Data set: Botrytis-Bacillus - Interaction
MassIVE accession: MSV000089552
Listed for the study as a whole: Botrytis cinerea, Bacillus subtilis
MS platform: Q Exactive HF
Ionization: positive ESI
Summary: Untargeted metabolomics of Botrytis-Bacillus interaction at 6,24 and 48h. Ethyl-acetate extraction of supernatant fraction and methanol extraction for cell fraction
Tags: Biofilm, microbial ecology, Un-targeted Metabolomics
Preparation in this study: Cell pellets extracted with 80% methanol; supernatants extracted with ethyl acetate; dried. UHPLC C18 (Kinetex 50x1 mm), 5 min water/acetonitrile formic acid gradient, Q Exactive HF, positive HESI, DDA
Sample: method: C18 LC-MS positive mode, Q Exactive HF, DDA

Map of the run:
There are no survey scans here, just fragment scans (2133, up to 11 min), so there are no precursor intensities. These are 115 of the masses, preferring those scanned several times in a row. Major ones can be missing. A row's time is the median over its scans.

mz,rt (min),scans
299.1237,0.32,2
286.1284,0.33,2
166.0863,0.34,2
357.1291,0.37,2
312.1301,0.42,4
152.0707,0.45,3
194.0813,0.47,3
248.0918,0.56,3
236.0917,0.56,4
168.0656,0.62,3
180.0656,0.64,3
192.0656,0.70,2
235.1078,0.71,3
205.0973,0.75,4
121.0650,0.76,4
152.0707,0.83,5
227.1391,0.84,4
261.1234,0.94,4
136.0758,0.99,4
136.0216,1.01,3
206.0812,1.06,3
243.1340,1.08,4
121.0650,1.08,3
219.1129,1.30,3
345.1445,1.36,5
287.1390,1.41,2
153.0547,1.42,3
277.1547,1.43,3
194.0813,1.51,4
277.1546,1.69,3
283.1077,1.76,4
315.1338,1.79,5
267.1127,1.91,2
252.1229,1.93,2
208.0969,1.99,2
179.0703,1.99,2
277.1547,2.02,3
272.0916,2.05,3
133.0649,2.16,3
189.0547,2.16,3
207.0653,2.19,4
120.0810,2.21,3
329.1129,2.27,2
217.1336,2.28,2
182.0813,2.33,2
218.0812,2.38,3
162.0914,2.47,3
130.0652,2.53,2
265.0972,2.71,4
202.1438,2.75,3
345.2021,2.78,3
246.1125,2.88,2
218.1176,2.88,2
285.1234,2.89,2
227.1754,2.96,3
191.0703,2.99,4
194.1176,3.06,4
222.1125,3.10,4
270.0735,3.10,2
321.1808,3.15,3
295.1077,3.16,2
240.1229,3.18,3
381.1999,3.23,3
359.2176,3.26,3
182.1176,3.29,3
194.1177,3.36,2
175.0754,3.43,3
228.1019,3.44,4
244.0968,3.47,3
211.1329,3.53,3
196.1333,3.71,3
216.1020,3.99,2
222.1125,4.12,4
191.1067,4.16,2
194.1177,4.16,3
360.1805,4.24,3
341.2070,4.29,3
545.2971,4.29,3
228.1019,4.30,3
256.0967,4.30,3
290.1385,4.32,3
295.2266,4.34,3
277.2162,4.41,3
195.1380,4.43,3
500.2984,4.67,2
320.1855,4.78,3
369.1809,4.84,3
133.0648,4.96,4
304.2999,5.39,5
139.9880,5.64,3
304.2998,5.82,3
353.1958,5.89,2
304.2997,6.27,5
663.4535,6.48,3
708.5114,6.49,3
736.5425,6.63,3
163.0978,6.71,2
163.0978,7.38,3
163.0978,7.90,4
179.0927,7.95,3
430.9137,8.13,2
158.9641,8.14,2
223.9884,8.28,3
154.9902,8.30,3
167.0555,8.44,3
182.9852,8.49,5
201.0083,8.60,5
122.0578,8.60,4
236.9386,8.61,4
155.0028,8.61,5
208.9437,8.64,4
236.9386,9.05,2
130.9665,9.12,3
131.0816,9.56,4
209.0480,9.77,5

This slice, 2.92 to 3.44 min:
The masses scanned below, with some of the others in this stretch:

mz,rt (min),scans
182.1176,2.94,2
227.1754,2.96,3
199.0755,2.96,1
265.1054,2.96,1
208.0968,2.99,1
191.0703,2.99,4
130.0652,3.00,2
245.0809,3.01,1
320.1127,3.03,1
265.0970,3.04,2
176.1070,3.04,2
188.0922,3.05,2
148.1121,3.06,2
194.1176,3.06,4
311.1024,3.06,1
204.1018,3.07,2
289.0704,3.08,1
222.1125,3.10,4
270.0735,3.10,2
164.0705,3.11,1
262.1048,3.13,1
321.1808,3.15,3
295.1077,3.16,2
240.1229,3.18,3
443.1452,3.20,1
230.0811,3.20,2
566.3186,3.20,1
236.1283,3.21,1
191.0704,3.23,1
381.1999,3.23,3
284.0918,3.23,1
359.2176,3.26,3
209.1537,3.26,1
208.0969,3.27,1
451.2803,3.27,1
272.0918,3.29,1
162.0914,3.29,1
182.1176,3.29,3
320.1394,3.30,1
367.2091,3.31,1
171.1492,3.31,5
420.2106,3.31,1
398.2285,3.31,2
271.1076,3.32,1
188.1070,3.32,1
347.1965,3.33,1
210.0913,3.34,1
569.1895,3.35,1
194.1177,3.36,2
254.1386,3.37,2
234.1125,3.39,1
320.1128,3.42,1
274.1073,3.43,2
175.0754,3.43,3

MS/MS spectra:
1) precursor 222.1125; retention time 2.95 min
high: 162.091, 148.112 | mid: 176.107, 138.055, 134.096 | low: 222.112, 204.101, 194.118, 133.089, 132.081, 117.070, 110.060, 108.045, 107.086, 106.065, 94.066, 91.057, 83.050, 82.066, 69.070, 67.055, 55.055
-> Ion C12H16NO3+, likely [M+H]+ of C12H15NO3; structure open.
Structure candidates for C12H15NO3 [M+H]+, most likely first:
  CCC(C)C1C(=O)OCc2ccc(C=O)n21 (10%)
  not listed (90%)
Annotated peaks:
  222.112 precursor
  194.118 C11H16NO2+ (CO lost)
  176.107 C11H14NO+ (CH2O2 lost)
  162.091 C10H12NO+ (C2H4O2 lost)
  148.112 C10H14N+ (C2H2O3 lost)
  138.055 C7H8NO2+ (C5H8O lost)
  134.096 C9H12N+ (C3H4O3 lost)
  117.070 C9H9+
  110.060 C6H8NO+
  108.045 C6H6NO+
  107.086 C8H11+
  106.065 C7H8N+
  94.066 C6H8N+
  83.050 C5H7O+
  82.066 C5H8N+
  69.070 C5H9+
  55.055 C4H7+

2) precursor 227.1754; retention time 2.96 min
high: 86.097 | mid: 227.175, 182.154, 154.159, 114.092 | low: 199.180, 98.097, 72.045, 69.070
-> The ion is C12H23N2O2+.
Annotated peaks:
  227.175 precursor
  199.180 C11H23N2O+ (CO lost)
  182.154 C11H20NO+ (CH3NO lost)
  154.159 C10H20N+ (C2H3NO2 lost)
  114.092 C6H12NO+
  86.097 C5H12N+
  72.045 C3H6NO+

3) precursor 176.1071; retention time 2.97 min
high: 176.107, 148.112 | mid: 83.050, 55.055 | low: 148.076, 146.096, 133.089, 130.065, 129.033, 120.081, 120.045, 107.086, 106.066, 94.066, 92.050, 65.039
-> The ion is C11H14NO+.
Annotated peaks:
  176.107 precursor
  148.112 C10H14N+ (CO lost)
  148.076 C9H10NO+ (C2H4 lost)
  146.096 C10H12N+ (CH2O lost)
  130.065 C9H8N+ (C2H6O lost)
  120.081 C8H10N+ (C3H4O lost)
  120.045 C7H6NO+ (C4H8 lost)
  107.086 C8H11+ (C3H3NO lost)
  106.066 C7H8N+ (C4H6O lost)
  94.066 C6H8N+ (C5H6O lost)
  92.050 C6H6N+ (C5H8O lost)
  83.050 C5H7O+ (C6H7N lost)
  65.039 C5H5+
  55.055 C4H7+

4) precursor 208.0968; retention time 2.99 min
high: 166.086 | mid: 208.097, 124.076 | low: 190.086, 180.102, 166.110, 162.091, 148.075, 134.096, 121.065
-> Ion C11H14NO3+, likely [M+H]+ of C11H13NO3; structure open.
Annotated peaks:
  208.097 precursor
  190.086 C11H12NO2+ (H2O lost)
  180.102 C10H14NO2+ (CO lost)
  166.086 C9H12NO2+ (C2H2O lost)
  162.091 C10H12NO+ (CH2O2 lost)
  148.075 C9H10NO+ (C2H4O2 lost)
  134.096 C9H12N+ (C2H2O3 lost)
  124.076 C7H10NO+ (C4H4O2 lost)

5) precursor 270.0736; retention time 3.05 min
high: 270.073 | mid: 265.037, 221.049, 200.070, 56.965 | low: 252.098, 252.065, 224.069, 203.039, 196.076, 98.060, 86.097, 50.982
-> Best ion formula, uncertain: C13H13NNaO4+. This ion alone may not settle the call.

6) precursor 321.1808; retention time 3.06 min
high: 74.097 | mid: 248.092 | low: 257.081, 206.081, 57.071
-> Ion C17H25N2O4+, likely [M+H]+ of C17H24N2O4; structure open.
Annotated peaks:
  248.092 C13H14NO4+ (C4H11N lost)
  206.081 C11H12NO3+
  74.097 C4H12N+
  57.071 C4H9+

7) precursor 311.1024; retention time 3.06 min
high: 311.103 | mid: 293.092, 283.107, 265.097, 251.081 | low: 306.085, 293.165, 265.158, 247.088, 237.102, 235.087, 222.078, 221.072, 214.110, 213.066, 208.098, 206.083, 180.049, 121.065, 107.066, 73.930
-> Ion C17H15N2O4+, likely [M+H]+ of C17H14N2O4; structure open.

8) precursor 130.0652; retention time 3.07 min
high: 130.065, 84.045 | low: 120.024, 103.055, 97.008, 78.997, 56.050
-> Best ion formula, uncertain: C9H8N+.

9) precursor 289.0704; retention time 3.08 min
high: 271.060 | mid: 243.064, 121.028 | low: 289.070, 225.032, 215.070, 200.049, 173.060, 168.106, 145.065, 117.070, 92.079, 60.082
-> Ion C15H13O6+, likely [M+H]+ of C15H12O6; structure open.

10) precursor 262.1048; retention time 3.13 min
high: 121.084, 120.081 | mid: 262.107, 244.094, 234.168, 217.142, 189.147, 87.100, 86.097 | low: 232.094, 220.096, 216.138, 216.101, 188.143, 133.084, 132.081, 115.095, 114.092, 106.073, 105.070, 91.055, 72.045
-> Ion C12H17NNaO4+, likely [M+Na]+ of C12H17NO4; structure open.

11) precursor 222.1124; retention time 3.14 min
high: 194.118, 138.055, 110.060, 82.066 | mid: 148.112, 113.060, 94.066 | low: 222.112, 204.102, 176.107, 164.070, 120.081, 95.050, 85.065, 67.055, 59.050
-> Ion C12H16NO3+, likely [M+H]+ of C12H15NO3; structure open. A better scan would help confirm this.
Structure candidates for C12H15NO3 [M+H]+, most likely first:
  CCC(C)C1C(=O)OCc2ccc(C=O)n21 (37%)
  Cc1ccc(C=O)n1C1C(=O)OC(C)C1C (in silico) (3%)
  not listed (60%)
Annotated peaks:
  222.112 precursor
  194.118 C11H16NO2+ (CO lost)
  176.107 C11H14NO+ (CH2O2 lost)
  148.112 C10H14N+ (C2H2O3 lost)
  138.055 C7H8NO2+ (C5H8O lost)
  113.060 C6H9O2+
  110.060 C6H8NO+
  95.050 C6H7O+
  94.066 C6H8N+
  82.066 C5H8N+
  67.055 C5H7+

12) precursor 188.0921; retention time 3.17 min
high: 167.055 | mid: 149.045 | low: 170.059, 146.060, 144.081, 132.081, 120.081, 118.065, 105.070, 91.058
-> Likely siloxane background ion.

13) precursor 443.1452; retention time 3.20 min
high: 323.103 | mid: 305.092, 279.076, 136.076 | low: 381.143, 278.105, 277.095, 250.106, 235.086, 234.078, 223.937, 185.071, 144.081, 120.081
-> Best ion formula, uncertain: C22H23N2O8+. This ion alone may not settle the call.
Annotated peaks:
  323.103 C18H15N2O4+
  305.092 C18H13N2O3+
  279.076 C16H11N2O3+
  185.071 C11H9N2O+
  144.081 C10H10N+
  136.076 C8H10NO+
  120.081 C8H10N+

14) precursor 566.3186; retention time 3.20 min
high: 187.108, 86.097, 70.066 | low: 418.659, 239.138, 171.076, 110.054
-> Ion C27H44N5O8+, likely [M+H]+ of C27H43N5O8; structure open. This ion alone may not settle the call.
Annotated peaks:
  187.108 C8H15N2O3+
  86.097 C5H12N+
  70.066 C4H8N+

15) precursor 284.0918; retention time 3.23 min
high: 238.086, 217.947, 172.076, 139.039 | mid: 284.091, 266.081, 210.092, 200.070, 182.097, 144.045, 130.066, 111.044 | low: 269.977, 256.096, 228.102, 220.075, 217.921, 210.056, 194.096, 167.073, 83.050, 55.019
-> Ion C16H14NO4+, likely [M+H]+ of C16H13NO4; structure open.
Annotated peaks:
  284.091 precursor
  266.081 C16H12NO3+ (H2O lost)
  228.102 C14H14NO2+ (C2O2 lost)
  220.075 C15H10NO+ (CH2O2 + H2O lost)
  210.092 C14H12NO+ (C2H2O3 lost)
  210.056 C13H8NO2+ (C3H6O2 lost)
  200.070 C12H10NO2+ (C4H4O2 lost)
  194.096 C14H12N+ (C2H2O4 lost)
  182.097 C13H12N+
  172.076 C11H10NO+
  144.045 C9H6NO+
  139.039 C7H7O3+
  130.066 C9H8N+
  111.044 C6H7O2+
  83.050 C5H7O+
  55.019 C3H3O+

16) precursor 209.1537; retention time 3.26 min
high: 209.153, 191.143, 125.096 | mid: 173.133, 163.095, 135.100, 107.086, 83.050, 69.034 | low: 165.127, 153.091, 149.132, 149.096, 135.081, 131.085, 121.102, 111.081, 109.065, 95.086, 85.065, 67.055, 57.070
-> Ion C13H21O2+, likely [M+H]+ of C13H20O2; structure open.
Annotated peaks:
  209.153 precursor
  191.143 C13H19O+ (H2O lost)
  173.133 C13H17+ (2 H2O lost)
  165.127 C11H17O+ (C2H4O lost)
  153.091 C9H13O2+ (C4H8 lost)
  149.132 C11H17+ (C2H4O2 lost)
  149.096 C10H13O+ (C3H8O lost)
  135.081 C9H11O+ (C4H10O lost)
  131.085 C10H11+
  125.096 C8H13O+ (C5H8O lost)
  121.102 C9H13+ (C4H8O2 lost)
  111.081 C7H11O+ (C6H10O lost)
  109.065 C7H9O+
  107.086 C8H11+
  95.086 C7H11+
  85.065 C5H9O+
  83.050 C5H7O+
  69.034 C4H5O+
  67.055 C5H7+
  57.070 C4H9+

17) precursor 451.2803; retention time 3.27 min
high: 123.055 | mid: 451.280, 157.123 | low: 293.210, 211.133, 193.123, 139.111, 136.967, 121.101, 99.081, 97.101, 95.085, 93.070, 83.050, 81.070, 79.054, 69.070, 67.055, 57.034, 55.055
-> Ion C24H39N2O6+, likely [M]+ of C24H39N2O6; structure open.
Annotated peaks:
  451.280 precursor
  211.133 C12H19O3+
  193.123 C12H17O2+
  157.123 C9H17O2+
  139.111 C9H15O+
  123.055 C6H7N2O+
  121.101 C9H13+
  97.101 C7H13+
  93.070 C7H9+
  69.070 C5H9+

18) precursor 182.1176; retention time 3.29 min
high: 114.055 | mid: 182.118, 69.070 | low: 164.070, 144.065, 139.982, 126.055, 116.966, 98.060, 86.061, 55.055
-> The ion is C10H16NO2+.
Annotated peaks:
  182.118 precursor
  114.055 C5H8NO2+ (C5H8 lost)
  98.060 C5H8NO+ (C5H8O lost)
  86.061 C4H8NO+ (C6H8O lost)
  69.070 C5H9+

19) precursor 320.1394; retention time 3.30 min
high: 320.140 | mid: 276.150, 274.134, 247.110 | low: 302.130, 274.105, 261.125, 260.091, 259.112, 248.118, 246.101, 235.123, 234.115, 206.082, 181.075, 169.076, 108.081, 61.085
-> Ion C19H18N3O2+, likely [M+H]+ of C19H17N3O2; structure open.
Annotated peaks:
  320.140 precursor
  302.130 C19H16N3O+ (H2O lost)
  276.150 C18H18N3+ (CO2 lost)
  274.134 C18H16N3+ (CH2O2 lost)
  248.118 C16H14N3+ (C3H4O2 lost)
  247.110 C16H13N3+•
  235.123 C16H15N2+ (C3H3NO2 lost)
  234.115 C16H14N2+•
  169.076 C11H9N2+
  108.081 C7H10N+

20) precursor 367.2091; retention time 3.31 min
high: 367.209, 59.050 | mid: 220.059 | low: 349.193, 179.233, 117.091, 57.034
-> Best ion formula, uncertain: C18H32NaO6+. A better scan would help confirm this.
Annotated peaks:
  367.209 precursor
  117.091 C6H13O2+
  59.050 C3H7O+
  57.034 C3H5O+

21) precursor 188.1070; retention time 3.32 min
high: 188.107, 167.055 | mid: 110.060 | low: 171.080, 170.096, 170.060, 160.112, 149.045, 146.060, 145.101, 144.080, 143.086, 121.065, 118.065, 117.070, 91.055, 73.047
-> The ion is C12H14NO+. A better scan would help confirm this.

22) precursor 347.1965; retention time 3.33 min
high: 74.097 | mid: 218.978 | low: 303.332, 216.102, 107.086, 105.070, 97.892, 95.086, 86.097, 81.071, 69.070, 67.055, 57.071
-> Ion C19H27N2O4+, likely [M+H]+ of C19H26N2O4; structure open. A better scan would help confirm this.
Annotated peaks:
  74.097 C4H12N+
  57.071 C4H9+

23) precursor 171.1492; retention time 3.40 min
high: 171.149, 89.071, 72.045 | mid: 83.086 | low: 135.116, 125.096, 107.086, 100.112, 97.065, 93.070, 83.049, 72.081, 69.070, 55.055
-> Ion C9H19N2O+, likely [M+H]+ of C9H18N2O; structure open.
Structure candidates for C9H18N2O [M+H]+, most likely first:
  3-Cyclohexyl-1,1-dimethylurea, CN(C)C(=O)NC1CCCCC1 (49%)
  not listed (51%)
Annotated peaks:
  171.149 precursor
  125.096 C8H13O+ (CH6N2 lost)
  100.112 C6H14N+ (C3H5NO lost)
  89.071 C3H9N2O+ (C6H10 lost)
  83.086 C6H11+ (C3H8N2O lost)
  72.045 C3H6NO+ (C6H13N lost)
  69.070 C5H9+
  55.055 C4H7+

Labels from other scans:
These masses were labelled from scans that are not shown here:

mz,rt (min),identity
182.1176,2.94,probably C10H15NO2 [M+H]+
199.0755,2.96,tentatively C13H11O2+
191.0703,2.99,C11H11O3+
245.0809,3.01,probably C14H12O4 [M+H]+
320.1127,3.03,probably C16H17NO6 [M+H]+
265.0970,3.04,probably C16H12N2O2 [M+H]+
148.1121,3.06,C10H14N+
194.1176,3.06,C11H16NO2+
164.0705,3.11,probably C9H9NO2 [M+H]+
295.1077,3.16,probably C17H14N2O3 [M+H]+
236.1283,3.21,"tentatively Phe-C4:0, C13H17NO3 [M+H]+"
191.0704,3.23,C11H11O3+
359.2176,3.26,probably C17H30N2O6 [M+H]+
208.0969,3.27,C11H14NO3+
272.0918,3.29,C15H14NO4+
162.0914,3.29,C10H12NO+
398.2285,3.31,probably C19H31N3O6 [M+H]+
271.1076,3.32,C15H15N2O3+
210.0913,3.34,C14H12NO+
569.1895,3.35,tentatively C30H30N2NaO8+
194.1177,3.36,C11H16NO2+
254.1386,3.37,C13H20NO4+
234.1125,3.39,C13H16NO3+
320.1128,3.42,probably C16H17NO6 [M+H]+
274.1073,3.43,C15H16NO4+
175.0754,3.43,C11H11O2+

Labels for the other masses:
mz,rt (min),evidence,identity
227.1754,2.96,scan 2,C12H23N2O2+
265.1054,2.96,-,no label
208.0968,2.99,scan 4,probably C11H13NO3 [M+H]+
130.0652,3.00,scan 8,tentatively C9H8N+
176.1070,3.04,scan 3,C11H14NO+
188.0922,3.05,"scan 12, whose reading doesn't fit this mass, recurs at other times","no label (perhaps background, or a peak's tail)"
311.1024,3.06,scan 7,probably C17H14N2O4 [M+H]+
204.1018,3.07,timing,probably [M+H-H2O]+ of the molecule that gives 222.1125 (C12H15NO3)
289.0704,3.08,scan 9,probably C15H12O6 [M+H]+
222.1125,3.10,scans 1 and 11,probably C12H15NO3 [M+H]+
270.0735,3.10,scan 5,tentatively C13H13NNaO4+
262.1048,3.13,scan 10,probably C12H17NO4 [M+Na]+
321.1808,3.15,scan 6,probably C17H24N2O4 [M+H]+
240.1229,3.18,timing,probably [M+H]+ of the molecule that gives 262.1048 (C12H17NO4)
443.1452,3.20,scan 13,tentatively C22H23N2O8+
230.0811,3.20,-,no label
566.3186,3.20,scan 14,probably C27H43N5O8 [M+H]+
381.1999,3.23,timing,probably [M+Na]+ of the molecule that gives 359.2176 (C17H30N2O6)
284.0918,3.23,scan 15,probably C16H13NO4 [M+H]+
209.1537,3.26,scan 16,probably C13H20O2 [M+H]+
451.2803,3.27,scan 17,probably C24H39N2O6 [M]+
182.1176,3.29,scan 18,C10H16NO2+
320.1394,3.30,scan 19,probably C19H17N3O2 [M+H]+
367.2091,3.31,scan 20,tentatively C18H32NaO6+
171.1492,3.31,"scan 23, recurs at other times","probably C9H18N2O [M+H]+ (perhaps background, or a peak's tail)"
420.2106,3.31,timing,probably [M+Na]+ of the molecule that gives 398.2285 (C19H31N3O6)
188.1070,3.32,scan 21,probably C12H14NO+
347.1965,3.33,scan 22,probably C19H26N2O4 [M+H]+

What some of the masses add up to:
- At 3.10 min, 2 masses probably come from one molecule, C12H15NO3: 222.1125 [M+H]+ and 204.1018 [M+H-H2O]+.
- At 3.13 min, 2 masses probably come from one molecule, C12H17NO4: 262.1048 [M+Na]+ and 240.1229 [M+H]+.
- At 3.26 min, 2 masses probably come from one molecule, C17H30N2O6: 359.2176 [M+H]+ and 381.1999 [M+Na]+.
- At 3.31 min, 2 masses probably come from one molecule, C19H31N3O6: 398.2285 [M+H]+ and 420.2106 [M+Na]+.